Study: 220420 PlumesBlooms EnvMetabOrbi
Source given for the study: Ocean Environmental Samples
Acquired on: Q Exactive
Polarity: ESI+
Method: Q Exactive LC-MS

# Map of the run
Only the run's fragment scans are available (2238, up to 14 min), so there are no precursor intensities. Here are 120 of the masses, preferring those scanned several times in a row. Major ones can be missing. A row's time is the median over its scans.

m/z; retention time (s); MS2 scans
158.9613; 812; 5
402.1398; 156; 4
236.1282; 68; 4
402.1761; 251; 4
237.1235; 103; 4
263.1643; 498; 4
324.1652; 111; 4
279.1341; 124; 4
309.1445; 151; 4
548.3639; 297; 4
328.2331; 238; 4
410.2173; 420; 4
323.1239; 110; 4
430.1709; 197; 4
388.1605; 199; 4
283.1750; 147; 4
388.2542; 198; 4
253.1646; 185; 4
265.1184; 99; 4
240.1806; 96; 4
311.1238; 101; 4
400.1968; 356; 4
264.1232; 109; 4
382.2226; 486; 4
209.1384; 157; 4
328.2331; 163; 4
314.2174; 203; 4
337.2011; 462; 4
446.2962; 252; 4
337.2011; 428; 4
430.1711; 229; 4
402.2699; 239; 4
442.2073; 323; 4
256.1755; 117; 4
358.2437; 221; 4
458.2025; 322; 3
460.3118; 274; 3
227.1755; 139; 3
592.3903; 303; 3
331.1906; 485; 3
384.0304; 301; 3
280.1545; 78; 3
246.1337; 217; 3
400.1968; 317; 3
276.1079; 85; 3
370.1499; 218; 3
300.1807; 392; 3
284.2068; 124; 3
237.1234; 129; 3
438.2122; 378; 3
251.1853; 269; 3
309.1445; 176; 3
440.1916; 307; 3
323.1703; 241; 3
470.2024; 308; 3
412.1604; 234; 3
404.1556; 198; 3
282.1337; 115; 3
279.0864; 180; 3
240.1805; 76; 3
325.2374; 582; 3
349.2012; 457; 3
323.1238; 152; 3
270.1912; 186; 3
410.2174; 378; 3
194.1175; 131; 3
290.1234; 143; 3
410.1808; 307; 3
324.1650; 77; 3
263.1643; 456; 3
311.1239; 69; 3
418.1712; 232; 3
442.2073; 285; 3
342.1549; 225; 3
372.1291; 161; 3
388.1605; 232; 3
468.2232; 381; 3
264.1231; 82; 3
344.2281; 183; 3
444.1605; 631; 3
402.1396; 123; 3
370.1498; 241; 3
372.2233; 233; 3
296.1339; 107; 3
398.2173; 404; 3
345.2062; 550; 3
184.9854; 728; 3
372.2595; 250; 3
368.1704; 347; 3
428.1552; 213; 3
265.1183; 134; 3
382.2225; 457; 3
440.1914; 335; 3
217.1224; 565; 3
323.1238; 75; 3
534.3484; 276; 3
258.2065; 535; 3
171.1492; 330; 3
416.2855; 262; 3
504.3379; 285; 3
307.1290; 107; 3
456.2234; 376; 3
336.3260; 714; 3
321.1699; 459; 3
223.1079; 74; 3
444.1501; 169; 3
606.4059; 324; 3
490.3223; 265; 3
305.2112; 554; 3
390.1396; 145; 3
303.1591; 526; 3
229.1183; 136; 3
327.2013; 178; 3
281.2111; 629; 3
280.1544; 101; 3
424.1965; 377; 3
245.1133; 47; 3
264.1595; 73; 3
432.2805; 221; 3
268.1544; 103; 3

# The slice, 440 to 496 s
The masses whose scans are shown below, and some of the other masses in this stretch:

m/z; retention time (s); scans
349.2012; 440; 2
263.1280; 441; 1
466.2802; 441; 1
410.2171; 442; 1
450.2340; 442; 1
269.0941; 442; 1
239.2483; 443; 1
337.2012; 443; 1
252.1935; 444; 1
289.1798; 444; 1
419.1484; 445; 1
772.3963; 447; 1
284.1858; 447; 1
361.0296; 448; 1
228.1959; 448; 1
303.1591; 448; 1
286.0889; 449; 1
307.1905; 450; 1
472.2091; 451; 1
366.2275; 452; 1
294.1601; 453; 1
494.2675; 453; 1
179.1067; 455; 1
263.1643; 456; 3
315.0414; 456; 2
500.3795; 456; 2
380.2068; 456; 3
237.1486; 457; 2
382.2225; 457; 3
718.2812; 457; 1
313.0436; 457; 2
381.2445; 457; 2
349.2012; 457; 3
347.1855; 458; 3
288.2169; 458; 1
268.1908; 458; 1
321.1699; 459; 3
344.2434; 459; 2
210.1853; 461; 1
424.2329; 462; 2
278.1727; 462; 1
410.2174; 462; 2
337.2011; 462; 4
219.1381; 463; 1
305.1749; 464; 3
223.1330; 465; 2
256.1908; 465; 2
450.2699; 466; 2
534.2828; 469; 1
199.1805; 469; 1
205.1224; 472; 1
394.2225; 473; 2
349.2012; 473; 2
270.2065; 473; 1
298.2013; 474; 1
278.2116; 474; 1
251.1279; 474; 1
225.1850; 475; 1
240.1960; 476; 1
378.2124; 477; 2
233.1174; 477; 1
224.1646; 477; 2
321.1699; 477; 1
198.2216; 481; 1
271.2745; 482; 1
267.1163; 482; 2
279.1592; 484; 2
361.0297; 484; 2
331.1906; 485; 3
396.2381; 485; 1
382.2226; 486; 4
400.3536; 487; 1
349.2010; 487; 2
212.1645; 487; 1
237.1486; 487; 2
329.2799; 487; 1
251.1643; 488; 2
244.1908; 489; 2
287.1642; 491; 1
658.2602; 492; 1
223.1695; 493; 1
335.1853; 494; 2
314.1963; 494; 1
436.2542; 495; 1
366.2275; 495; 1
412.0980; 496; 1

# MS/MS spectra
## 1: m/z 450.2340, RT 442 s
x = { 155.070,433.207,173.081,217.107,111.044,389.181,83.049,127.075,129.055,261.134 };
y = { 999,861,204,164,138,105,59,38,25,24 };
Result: [M+NH4]+ of C20H32O10, probably 1,4,7,14,17,20-hexaoxacyclohexacosane-8,13,21,26-tetrone, O=C1CCCCC(=O)OCCOCCOC(=O)CCCCC(=O)OCCOCCO1. (p = 0.73). Class: Carboxylic acids and derivatives.
Possible structures for C20H32O10 [M+NH4]+ (probability):
  0.73 1,4,7,14,17,20-hexaoxacyclohexacosane-8,13,21,26-tetrone, O=C1CCCCC(=O)OCCOCCOC(=O)CCCCC(=O)OCCOCCO1
  0.27 none of these
Peak formulas, by exact mass:
  433.207 C20H33O10+ (loss of NH3)
  389.181 C18H29O9+ (loss of C2H7NO)
  217.107 C10H17O5+
  173.081 C8H13O4+
  155.070 C8H11O3+
  111.044 C6H7O2+
  83.049 C5H7O+

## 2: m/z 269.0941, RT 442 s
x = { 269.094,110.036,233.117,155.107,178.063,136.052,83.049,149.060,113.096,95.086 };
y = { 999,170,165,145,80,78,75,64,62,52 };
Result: Neutral losses: HCl to 233.117. By mass alone: 155.107 C9H15O2+, 113.096 C7H13O+, 95.086 C7H11+, 83.049 C5H7O+. Tentative formulas, best first: C14H18ClO3+, score 0.14. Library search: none.

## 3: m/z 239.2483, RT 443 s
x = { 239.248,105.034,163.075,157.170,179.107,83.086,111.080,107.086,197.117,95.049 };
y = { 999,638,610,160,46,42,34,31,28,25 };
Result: Ion formula probably C15H31N2+. The call may need more than this one scan. Much of the strong signal is not assigned to this ion.

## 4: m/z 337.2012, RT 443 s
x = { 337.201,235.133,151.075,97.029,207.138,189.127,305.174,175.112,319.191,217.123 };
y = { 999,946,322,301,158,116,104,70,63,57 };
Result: Ion C19H29O5+, likely [M+H]+ of C19H28O5; structure open. (p = 0.84).
Peak formulas, by exact mass:
  337.201 C19H29O5+ (precursor)
  319.191 C19H27O4+ (loss of H2O)
  305.174 C18H25O4+ (loss of CH4O)
  235.133 C14H19O3+
  217.123 C14H17O2+
  207.138 C13H19O2+
  189.127 C13H17O+
  175.112 C12H15O+
  151.075 C9H11O2+
  97.029 C5H5O2+

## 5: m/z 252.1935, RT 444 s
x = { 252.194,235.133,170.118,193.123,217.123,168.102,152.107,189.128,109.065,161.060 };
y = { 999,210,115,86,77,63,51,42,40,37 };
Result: The ion is C13H27NNaO2+. This ion alone may not settle the call.

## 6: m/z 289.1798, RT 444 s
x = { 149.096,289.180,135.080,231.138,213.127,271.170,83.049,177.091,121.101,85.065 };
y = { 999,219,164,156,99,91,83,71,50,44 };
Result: The ion is C18H25O3+. (p = 1.00).
Peak formulas, by exact mass:
  289.180 C18H25O3+ (precursor)
  271.170 C18H23O2+ (loss of H2O)
  231.138 C15H19O2+ (loss of C3H6O)
  213.127 C15H17O+ (loss of C3H8O2)
  177.091 C11H13O2+
  149.096 C10H13O+
  135.080 C9H11O+
  121.101 C9H13+
  85.065 C5H9O+
  83.049 C5H7O+

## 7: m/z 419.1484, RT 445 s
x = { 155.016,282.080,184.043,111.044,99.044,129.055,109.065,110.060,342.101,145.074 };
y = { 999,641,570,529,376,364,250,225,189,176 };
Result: Ion formula probably C17H27N2O8S+. (p = 0.54).
Peak formulas, by exact mass:
  342.101 C15H20NO6S+ (loss of C2H7NO2)
  282.080 C13H16NO4S+
  184.043 C8H10NO2S+
  155.016 C7H7O2S+
  129.055 C6H9O3+
  111.044 C6H7O2+
  110.060 C6H8NO+
  109.065 C7H9O+
  99.044 C5H7O2+

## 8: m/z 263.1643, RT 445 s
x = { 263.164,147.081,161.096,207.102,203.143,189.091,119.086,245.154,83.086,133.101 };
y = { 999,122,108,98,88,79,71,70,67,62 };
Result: The ion is C16H23O3+. (p = 1.00).
Peak formulas, by exact mass:
  263.164 C16H23O3+ (precursor)
  245.154 C16H21O2+ (loss of H2O)
  207.102 C12H15O3+ (loss of C4H8)
  203.143 C14H19O+ (loss of C2H4O2)
  189.091 C12H13O2+ (loss of C4H10O)
  161.096 C11H13O+
  147.081 C10H11O+
  133.101 C10H13+
  119.086 C9H11+
  83.086 C6H11+

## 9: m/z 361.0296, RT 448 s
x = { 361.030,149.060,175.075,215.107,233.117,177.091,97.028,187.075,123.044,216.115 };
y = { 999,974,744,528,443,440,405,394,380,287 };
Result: By mass alone: 123.044 C7H7O2+, 97.028 C5H5O2+. No formula scored well. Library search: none.

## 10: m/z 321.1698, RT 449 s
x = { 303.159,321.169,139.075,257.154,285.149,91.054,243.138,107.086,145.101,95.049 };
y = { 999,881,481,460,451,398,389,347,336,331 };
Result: Ion C18H25O5+, likely [M+H]+ of C18H24O5; structure open. (p = 0.84).
Peak formulas, by exact mass:
  321.169 C18H25O5+ (precursor)
  303.159 C18H23O4+ (loss of H2O)
  285.149 C18H21O3+ (loss of 2 H2O)
  257.154 C17H21O2+ (loss of CH2O2 + H2O)
  243.138 C16H19O2+ (loss of C2H6O3)
  145.101 C11H13+
  139.075 C8H11O2+
  107.086 C8H11+
  95.049 C6H7O+
  91.054 C7H7+

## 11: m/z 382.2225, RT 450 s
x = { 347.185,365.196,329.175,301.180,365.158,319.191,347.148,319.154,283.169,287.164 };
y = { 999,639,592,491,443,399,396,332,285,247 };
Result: Ion C20H32NO6+, likely [M+NH4]+ of C20H28O6; structure open. (p = 0.96).
Peak formulas, by exact mass:
  365.196 C20H29O6+ (loss of NH3)
  347.185 C20H27O5+ (loss of H2O + NH3)
  329.175 C20H25O4+ (loss of 2 H2O + NH3)
  319.191 C19H27O4+ (loss of CH5NO2)
  319.154 C18H23O5+
  301.180 C19H25O3+
  287.164 C18H23O3+
  283.169 C19H23O2+

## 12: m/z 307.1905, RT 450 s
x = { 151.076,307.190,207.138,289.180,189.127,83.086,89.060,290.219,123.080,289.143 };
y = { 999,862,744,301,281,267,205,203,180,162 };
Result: The ion is C18H27O4+. (p = 1.00).
Peak formulas, by exact mass:
  307.190 C18H27O4+ (precursor)
  289.180 C18H25O3+ (loss of H2O)
  207.138 C13H19O2+
  189.127 C13H17O+
  151.076 C9H11O2+
  123.080 C8H11O+
  83.086 C6H11+

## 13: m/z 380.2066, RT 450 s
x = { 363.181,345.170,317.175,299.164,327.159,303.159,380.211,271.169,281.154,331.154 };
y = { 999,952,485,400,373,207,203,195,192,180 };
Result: Ion C20H30NO6+, likely [M+NH4]+ of C20H26O6; structure open. (p = 0.97).
Peak formulas, by exact mass:
  380.211 C20H30NO6+ (precursor)
  363.181 C20H27O6+ (loss of NH3)
  345.170 C20H25O5+ (loss of H2O + NH3)
  331.154 C19H23O5+
  327.159 C20H23O4+ (loss of 2 H2O + NH3)
  317.175 C19H25O4+ (loss of CH5NO2)
  303.159 C18H23O4+ (loss of C2H7NO2)
  299.164 C19H23O3+
  281.154 C19H21O2+
  271.169 C18H23O2+

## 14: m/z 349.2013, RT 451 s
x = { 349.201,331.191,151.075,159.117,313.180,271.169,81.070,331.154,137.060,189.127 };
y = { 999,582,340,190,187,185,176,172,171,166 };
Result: The ion is C20H29O5+. (p = 1.00).
Peak formulas, by exact mass:
  349.201 C20H29O5+ (precursor)
  331.191 C20H27O4+ (loss of H2O)
  313.180 C20H25O3+ (loss of 2 H2O)
  271.169 C18H23O2+ (loss of C2H6O3)
  189.127 C13H17O+
  159.117 C12H15+
  151.075 C9H11O2+
  137.060 C8H9O2+
  81.070 C6H9+

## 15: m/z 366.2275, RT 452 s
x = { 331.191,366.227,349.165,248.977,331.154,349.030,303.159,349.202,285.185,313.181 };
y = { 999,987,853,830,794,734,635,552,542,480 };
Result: Ion C20H32NO5+, likely [M+NH4]+ of C20H28O5; structure open. (p = 0.99).
Peak formulas, by exact mass:
  366.227 C20H32NO5+ (precursor)
  349.202 C20H29O5+ (loss of NH3)
  331.191 C20H27O4+ (loss of H2O + NH3)
  313.181 C20H25O3+ (loss of 2 H2O + NH3)
  303.159 C18H23O4+
  285.185 C19H25O2+

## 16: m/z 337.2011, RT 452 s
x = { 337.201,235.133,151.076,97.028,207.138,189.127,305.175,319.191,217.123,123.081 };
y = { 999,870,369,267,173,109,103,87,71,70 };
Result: Ion C19H29O5+, likely [M+H]+ of C19H28O5; structure open. (p = 0.82).
Peak formulas, by exact mass:
  337.201 C19H29O5+ (precursor)
  319.191 C19H27O4+ (loss of H2O)
  305.175 C18H25O4+ (loss of CH4O)
  235.133 C14H19O3+
  217.123 C14H17O2+
  207.138 C13H19O2+
  189.127 C13H17O+
  151.076 C9H11O2+
  123.081 C8H11O+
  97.028 C5H5O2+

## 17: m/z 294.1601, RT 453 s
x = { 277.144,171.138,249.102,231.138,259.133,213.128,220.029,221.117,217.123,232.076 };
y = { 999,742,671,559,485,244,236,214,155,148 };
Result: Ion formula probably C18H20N3O+. The call may need more than this one scan.

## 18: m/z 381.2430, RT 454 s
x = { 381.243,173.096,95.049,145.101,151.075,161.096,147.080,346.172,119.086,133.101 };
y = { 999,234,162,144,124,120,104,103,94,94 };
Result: The ion is C25H33O3+. (p = 0.96).
Peak formulas, by exact mass:
  381.243 C25H33O3+ (precursor)
  173.096 C12H13O+
  161.096 C11H13O+
  151.075 C9H11O2+
  147.080 C10H11O+
  145.101 C11H13+
  133.101 C10H13+
  119.086 C9H11+
  95.049 C6H7O+

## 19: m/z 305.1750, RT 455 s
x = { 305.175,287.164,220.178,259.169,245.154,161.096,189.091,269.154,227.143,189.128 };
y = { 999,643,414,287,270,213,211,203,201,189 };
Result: The ion is C18H25O4+. (p = 0.99).
Peak formulas, by exact mass:
  305.175 C18H25O4+ (precursor)
  287.164 C18H23O3+ (loss of H2O)
  269.154 C18H21O2+ (loss of 2 H2O)
  259.169 C17H23O2+ (loss of CH2O2)
  245.154 C16H21O2+ (loss of C2H4O2)
  227.143 C16H19O+ (loss of C2H6O3)
  189.128 C13H17O+
  189.091 C12H13O2+
  161.096 C11H13O+

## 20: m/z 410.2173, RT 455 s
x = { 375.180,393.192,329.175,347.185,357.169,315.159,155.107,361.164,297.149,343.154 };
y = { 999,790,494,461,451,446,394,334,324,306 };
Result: The ion is C21H32NO7+. (p = 1.00).
Peak formulas, by exact mass:
  393.192 C21H29O7+ (loss of NH3)
  375.180 C21H27O6+ (loss of H2O + NH3)
  361.164 C20H25O6+
  357.169 C21H25O5+ (loss of 2 H2O + NH3)
  347.185 C20H27O5+ (loss of CH5NO2)
  343.154 C20H23O5+
  329.175 C20H25O4+
  315.159 C19H23O4+
  297.149 C19H21O3+
  155.107 C9H15O2+

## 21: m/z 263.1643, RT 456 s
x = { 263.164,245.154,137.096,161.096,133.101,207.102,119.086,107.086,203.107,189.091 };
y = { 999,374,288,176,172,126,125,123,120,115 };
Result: The ion is C16H23O3+. (p = 1.00).
Peak formulas, by exact mass:
  263.164 C16H23O3+ (precursor)
  245.154 C16H21O2+ (loss of H2O)
  207.102 C12H15O3+ (loss of C4H8)
  203.107 C13H15O2+ (loss of C3H8O)
  189.091 C12H13O2+ (loss of C4H10O)
  161.096 C11H13O+
  137.096 C9H13O+
  133.101 C10H13+
  119.086 C9H11+
  107.086 C8H11+

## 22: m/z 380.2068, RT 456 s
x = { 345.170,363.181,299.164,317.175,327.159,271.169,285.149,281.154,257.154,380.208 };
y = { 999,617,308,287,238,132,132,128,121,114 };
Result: Ion C20H30NO6+, likely [M+NH4]+ of C20H26O6; structure open. (p = 0.96).
Peak formulas, by exact mass:
  380.208 C20H30NO6+ (precursor)
  363.181 C20H27O6+ (loss of NH3)
  345.170 C20H25O5+ (loss of H2O + NH3)
  327.159 C20H23O4+ (loss of 2 H2O + NH3)
  317.175 C19H25O4+ (loss of CH5NO2)
  299.164 C19H23O3+
  285.149 C18H21O3+
  281.154 C19H21O2+
  271.169 C18H23O2+
  257.154 C17H21O2+

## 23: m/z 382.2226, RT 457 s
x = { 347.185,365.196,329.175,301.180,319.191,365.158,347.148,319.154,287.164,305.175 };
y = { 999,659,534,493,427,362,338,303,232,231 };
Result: Ion C20H32NO6+, likely [M+NH4]+ of C20H28O6; structure open. (p = 0.96).
Peak formulas, by exact mass:
  365.196 C20H29O6+ (loss of NH3)
  347.185 C20H27O5+ (loss of H2O + NH3)
  329.175 C20H25O4+ (loss of 2 H2O + NH3)
  319.191 C19H27O4+ (loss of CH5NO2)
  319.154 C18H23O5+
  305.175 C18H25O4+ (loss of C2H7NO2)
  301.180 C19H25O3+
  287.164 C18H23O3+

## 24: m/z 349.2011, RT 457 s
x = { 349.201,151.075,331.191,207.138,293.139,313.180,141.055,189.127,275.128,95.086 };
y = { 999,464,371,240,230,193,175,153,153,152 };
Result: The ion is C20H29O5+. (p = 1.00).
Peak formulas, by exact mass:
  349.201 C20H29O5+ (precursor)
  331.191 C20H27O4+ (loss of H2O)
  313.180 C20H25O3+ (loss of 2 H2O)
  293.139 C16H21O5+ (loss of C4H8)
  275.128 C16H19O4+ (loss of C4H10O)
  207.138 C13H19O2+
  189.127 C13H17O+
  151.075 C9H11O2+
  141.055 C7H9O3+
  95.086 C7H11+

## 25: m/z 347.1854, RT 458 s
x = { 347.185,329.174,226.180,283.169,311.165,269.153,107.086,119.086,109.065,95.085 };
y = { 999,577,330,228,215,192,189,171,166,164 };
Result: The ion is C20H27O5+. (p = 1.00).
Peak formulas, by exact mass:
  347.185 C20H27O5+ (precursor)
  329.174 C20H25O4+ (loss of H2O)
  311.165 C20H23O3+ (loss of 2 H2O)
  283.169 C19H23O2+ (loss of CH2O2 + H2O)
  269.153 C18H21O2+ (loss of C2H6O3)
  119.086 C9H11+
  109.065 C7H9O+
  107.086 C8H11+
  95.085 C7H11+

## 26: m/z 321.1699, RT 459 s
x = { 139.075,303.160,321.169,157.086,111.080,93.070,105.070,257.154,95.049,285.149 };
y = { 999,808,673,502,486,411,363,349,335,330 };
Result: The ion is C18H25O5+. (p = 1.00).
Peak formulas, by exact mass:
  321.169 C18H25O5+ (precursor)
  303.160 C18H23O4+ (loss of H2O)
  285.149 C18H21O3+ (loss of 2 H2O)
  257.154 C17H21O2+ (loss of CH2O2 + H2O)
  157.086 C8H13O3+
  139.075 C8H11O2+
  111.080 C7H11O+
  105.070 C8H9+
  95.049 C6H7O+
  93.070 C7H9+

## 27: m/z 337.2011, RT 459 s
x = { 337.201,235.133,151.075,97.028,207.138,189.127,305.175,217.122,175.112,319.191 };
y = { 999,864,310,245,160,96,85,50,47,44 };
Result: Ion C19H29O5+, likely [M+H]+ of C19H28O5; structure open. (p = 0.83).
Peak formulas, by exact mass:
  337.201 C19H29O5+ (precursor)
  319.191 C19H27O4+ (loss of H2O)
  305.175 C18H25O4+ (loss of CH4O)
  235.133 C14H19O3+
  217.122 C14H17O2+
  207.138 C13H19O2+
  189.127 C13H17O+
  175.112 C12H15O+
  151.075 C9H11O2+
  97.028 C5H5O2+

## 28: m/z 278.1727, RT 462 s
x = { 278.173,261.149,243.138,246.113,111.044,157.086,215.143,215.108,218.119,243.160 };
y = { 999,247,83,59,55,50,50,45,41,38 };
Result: The ion is C14H25NNaO3+. This ion alone may not settle the call.

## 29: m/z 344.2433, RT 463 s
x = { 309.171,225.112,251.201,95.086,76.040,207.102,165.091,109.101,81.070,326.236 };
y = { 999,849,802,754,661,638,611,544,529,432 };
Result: Ion C18H34NO5+, likely [M+H]+ of C18H33NO5; structure open. (p = 0.95). Class: Carboxylic acids and derivatives.
Possible structures for C18H33NO5 [M+H]+ (probability):
  0.11 O=C(O)CNC(=O)CCCCCCCCC(=O)CCCCCCO (in silico)
  0.89 none of these
Peak formulas, by exact mass:
  251.201 C16H27O2+ (loss of C2H7NO3)
  165.091 C10H13O2+
  109.101 C8H13+
  95.086 C7H11+
  81.070 C6H9+
  76.040 C2H6NO2+

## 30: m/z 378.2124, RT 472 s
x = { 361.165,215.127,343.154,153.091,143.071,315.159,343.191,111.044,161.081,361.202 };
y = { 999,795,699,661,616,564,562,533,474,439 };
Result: Ion C17H32NO8+, likely [M+NH4]+ of C17H28O8; structure open. A better scan would help confirm this. (p = 0.93).
Peak formulas, by exact mass:
  161.081 C7H13O4+
  153.091 C9H13O2+
  143.071 C7H11O3+
  111.044 C6H7O2+

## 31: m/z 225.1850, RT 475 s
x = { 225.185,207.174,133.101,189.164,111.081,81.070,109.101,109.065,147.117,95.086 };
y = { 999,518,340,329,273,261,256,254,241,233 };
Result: The ion is C14H25O2+. (p = 1.00).
Peak formulas, by exact mass:
  225.185 C14H25O2+ (precursor)
  207.174 C14H23O+ (loss of H2O)
  189.164 C14H21+ (loss of 2 H2O)
  147.117 C11H15+
  111.081 C7H11O+
  109.101 C8H13+
  109.065 C7H9O+
  95.086 C7H11+
  81.070 C6H9+

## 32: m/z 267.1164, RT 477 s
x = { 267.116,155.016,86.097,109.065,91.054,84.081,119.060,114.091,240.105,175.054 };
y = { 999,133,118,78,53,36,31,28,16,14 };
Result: Ion C13H19N2O2S+, likely [M+H]+ of C13H18N2O2S; structure open. (p = 0.98). Class: Benzene and substituted derivatives.
Possible structures for C13H18N2O2S [M+H]+ (probability):
  0.13 Cc1ccc(S(=O)(=O)N=CN2CCCCC2)cc1
  0.87 none of these
Peak formulas, by exact mass:
  267.116 C13H19N2O2S+ (precursor)
  240.105 C12H18NO2S+ (loss of HCN)
  175.054 C6H11N2O2S+ (loss of C7H8)
  155.016 C7H7O2S+
  119.060 C7H7N2+
  114.091 C6H12NO+
  109.065 C7H9O+
  91.054 C7H7+
  86.097 C5H12N+
  84.081 C5H10N+

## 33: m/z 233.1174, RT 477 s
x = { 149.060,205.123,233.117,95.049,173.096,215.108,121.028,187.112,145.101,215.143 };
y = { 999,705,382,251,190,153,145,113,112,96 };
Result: The ion is C14H17O3+. (p = 1.00). Class: Organooxygen compounds.
Peak formulas, by exact mass:
  233.117 C14H17O3+ (precursor)
  215.108 C14H15O2+ (loss of H2O)
  205.123 C13H17O2+ (loss of CO)
  187.112 C13H15O+ (loss of CH2O2)
  173.096 C12H13O+ (loss of C2H4O2)
  149.060 C9H9O2+ (loss of C5H8O)
  145.101 C11H13+ (loss of C3H4O3)
  121.028 C7H5O2+
  95.049 C6H7O+

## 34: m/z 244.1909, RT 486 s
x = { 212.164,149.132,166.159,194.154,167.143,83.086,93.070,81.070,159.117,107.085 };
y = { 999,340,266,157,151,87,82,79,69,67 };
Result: The ion is C13H26NO3+. (p = 1.00). Class: Fatty Acyls.
Peak formulas, by exact mass:
  212.164 C12H22NO2+ (loss of CH4O)
  194.154 C12H20NO+
  167.143 C11H19O+ (loss of C2H7NO2)
  166.159 C11H20N+ (loss of C2H6O3)
  159.117 C12H15+
  149.132 C11H17+
  107.085 C8H11+
  93.070 C7H9+
  83.086 C6H11+
  81.070 C6H9+

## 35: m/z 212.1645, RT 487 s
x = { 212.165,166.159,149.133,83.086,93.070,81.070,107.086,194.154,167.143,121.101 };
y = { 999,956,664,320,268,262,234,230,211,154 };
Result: The ion is C12H22NO2+. (p = 1.00).
Peak formulas, by exact mass:
  212.165 C12H22NO2+ (precursor)
  194.154 C12H20NO+ (loss of H2O)
  167.143 C11H19O+ (loss of CH3NO)
  166.159 C11H20N+ (loss of CH2O2)
  149.133 C11H17+ (loss of CH5NO2)
  121.101 C9H13+ (loss of C3H9NO2)
  107.086 C8H11+
  93.070 C7H9+
  83.086 C6H11+
  81.070 C6H9+

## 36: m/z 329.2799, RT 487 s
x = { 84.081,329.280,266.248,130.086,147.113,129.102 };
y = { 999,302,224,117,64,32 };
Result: [M+H]+, C18H36N2O3, CCCCCCCCCCCC(=O)NCCCCC(N)C(=O)O, Lauroyl Lysine [level 2] Chain isomers are possible. (Organic acids and derivatives / Carboxylic acids and derivatives).
Peak formulas, by exact mass:
  329.280 C18H37N2O3+ (precursor)
  266.248 C17H32NO+ (loss of CH5NO2)
  147.113 C6H15N2O2+
  130.086 C6H12NO2+
  129.102 C6H13N2O+
  84.081 C5H10N+

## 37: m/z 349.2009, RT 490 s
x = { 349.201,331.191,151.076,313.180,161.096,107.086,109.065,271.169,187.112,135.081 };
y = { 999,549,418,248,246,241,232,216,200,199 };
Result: The ion is C20H29O5+. (p = 1.00).
Peak formulas, by exact mass:
  349.201 C20H29O5+ (precursor)
  331.191 C20H27O4+ (loss of H2O)
  313.180 C20H25O3+ (loss of 2 H2O)
  271.169 C18H23O2+ (loss of C2H6O3)
  187.112 C13H15O+
  161.096 C11H13O+
  151.076 C9H11O2+
  135.081 C9H11O+
  109.065 C7H9O+
  107.086 C8H11+

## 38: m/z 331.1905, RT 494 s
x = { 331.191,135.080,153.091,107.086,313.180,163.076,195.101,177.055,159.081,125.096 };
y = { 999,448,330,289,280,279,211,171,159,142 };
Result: The ion is C20H27O4+. (p = 1.00).
Peak formulas, by exact mass:
  331.191 C20H27O4+ (precursor)
  313.180 C20H25O3+ (loss of H2O)
  195.101 C11H15O3+
  177.055 C10H9O3+
  163.076 C10H11O2+
  159.081 C11H11O+
  153.091 C9H13O2+
  135.080 C9H11O+
  125.096 C8H13O+
  107.086 C8H11+

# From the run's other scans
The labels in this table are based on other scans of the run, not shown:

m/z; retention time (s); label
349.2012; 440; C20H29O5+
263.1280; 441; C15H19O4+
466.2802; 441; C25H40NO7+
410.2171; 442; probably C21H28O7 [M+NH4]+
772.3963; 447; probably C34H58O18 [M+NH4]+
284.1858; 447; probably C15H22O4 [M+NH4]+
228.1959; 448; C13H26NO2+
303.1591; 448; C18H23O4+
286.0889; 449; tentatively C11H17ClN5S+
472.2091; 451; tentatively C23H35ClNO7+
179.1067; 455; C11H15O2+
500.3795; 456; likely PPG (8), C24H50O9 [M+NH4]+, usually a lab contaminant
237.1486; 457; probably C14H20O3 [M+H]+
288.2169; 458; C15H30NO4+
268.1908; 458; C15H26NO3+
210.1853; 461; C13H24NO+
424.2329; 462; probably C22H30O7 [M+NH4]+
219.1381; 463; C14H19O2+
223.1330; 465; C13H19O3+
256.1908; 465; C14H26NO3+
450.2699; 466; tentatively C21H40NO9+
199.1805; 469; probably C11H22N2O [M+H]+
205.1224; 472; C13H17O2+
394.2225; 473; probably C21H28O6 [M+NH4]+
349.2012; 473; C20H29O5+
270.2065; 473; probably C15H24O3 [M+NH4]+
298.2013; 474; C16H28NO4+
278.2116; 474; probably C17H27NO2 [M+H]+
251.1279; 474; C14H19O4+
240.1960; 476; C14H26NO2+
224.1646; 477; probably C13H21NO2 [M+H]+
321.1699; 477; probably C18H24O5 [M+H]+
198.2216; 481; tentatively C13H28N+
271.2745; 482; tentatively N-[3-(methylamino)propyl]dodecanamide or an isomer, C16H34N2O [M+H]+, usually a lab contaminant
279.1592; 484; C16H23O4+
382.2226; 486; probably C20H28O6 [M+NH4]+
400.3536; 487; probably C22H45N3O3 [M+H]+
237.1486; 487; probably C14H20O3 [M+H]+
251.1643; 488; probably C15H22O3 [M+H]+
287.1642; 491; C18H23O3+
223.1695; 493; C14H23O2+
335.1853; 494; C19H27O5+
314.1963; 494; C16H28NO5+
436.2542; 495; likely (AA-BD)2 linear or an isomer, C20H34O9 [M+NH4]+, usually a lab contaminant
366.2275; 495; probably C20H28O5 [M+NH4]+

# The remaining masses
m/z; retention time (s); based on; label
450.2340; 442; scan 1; likely 1,4,7,14,17,20-hexaoxacyclohexacosane-8,13,21,26-tetrone, C20H32O10 [M+NH4]+, usually a lab contaminant
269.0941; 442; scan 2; unassigned
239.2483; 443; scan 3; tentatively C15H31N2+ (the spectrum may be mixed)
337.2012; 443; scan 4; probably C19H28O5 [M+H]+
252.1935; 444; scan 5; probably C13H27NNaO2+
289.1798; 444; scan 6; C18H25O3+
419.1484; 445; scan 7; tentatively C17H27N2O8S+
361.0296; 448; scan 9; unassigned
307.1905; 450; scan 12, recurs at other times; C18H27O4+ (perhaps background, or a peak's tail)
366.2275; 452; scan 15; probably C20H28O5 [M+NH4]+
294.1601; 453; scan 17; tentatively C18H20N3O+
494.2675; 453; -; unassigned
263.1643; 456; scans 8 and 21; C16H23O3+
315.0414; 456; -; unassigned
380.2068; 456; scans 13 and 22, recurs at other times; probably C20H26O6 [M+NH4]+ (perhaps background, or a peak's tail)
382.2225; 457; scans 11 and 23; probably C20H28O6 [M+NH4]+
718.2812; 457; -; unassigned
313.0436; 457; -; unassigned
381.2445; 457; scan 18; C25H33O3+
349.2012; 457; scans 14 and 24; C20H29O5+
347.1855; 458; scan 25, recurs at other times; C20H27O5+ (perhaps background, or a peak's tail)
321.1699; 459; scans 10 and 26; probably C18H24O5 [M+H]+
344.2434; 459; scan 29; probably C18H33NO5 [M+H]+
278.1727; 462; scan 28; probably C14H25NNaO3+
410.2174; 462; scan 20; C21H32NO7+
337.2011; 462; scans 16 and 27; probably C19H28O5 [M+H]+
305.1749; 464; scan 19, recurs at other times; C18H25O4+ (perhaps background, or a peak's tail)
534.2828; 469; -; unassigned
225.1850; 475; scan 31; C14H25O2+
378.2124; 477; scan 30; probably C17H28O8 [M+NH4]+
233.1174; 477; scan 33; C14H17O3+
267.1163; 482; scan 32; probably C13H18N2O2S [M+H]+
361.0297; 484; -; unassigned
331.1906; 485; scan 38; C20H27O4+
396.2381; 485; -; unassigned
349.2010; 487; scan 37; C20H29O5+
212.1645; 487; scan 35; C12H22NO2+
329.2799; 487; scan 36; putatively Lauroyl Lysine or an isomer, C18H36N2O3 [M+H]+
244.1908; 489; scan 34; C13H26NO3+
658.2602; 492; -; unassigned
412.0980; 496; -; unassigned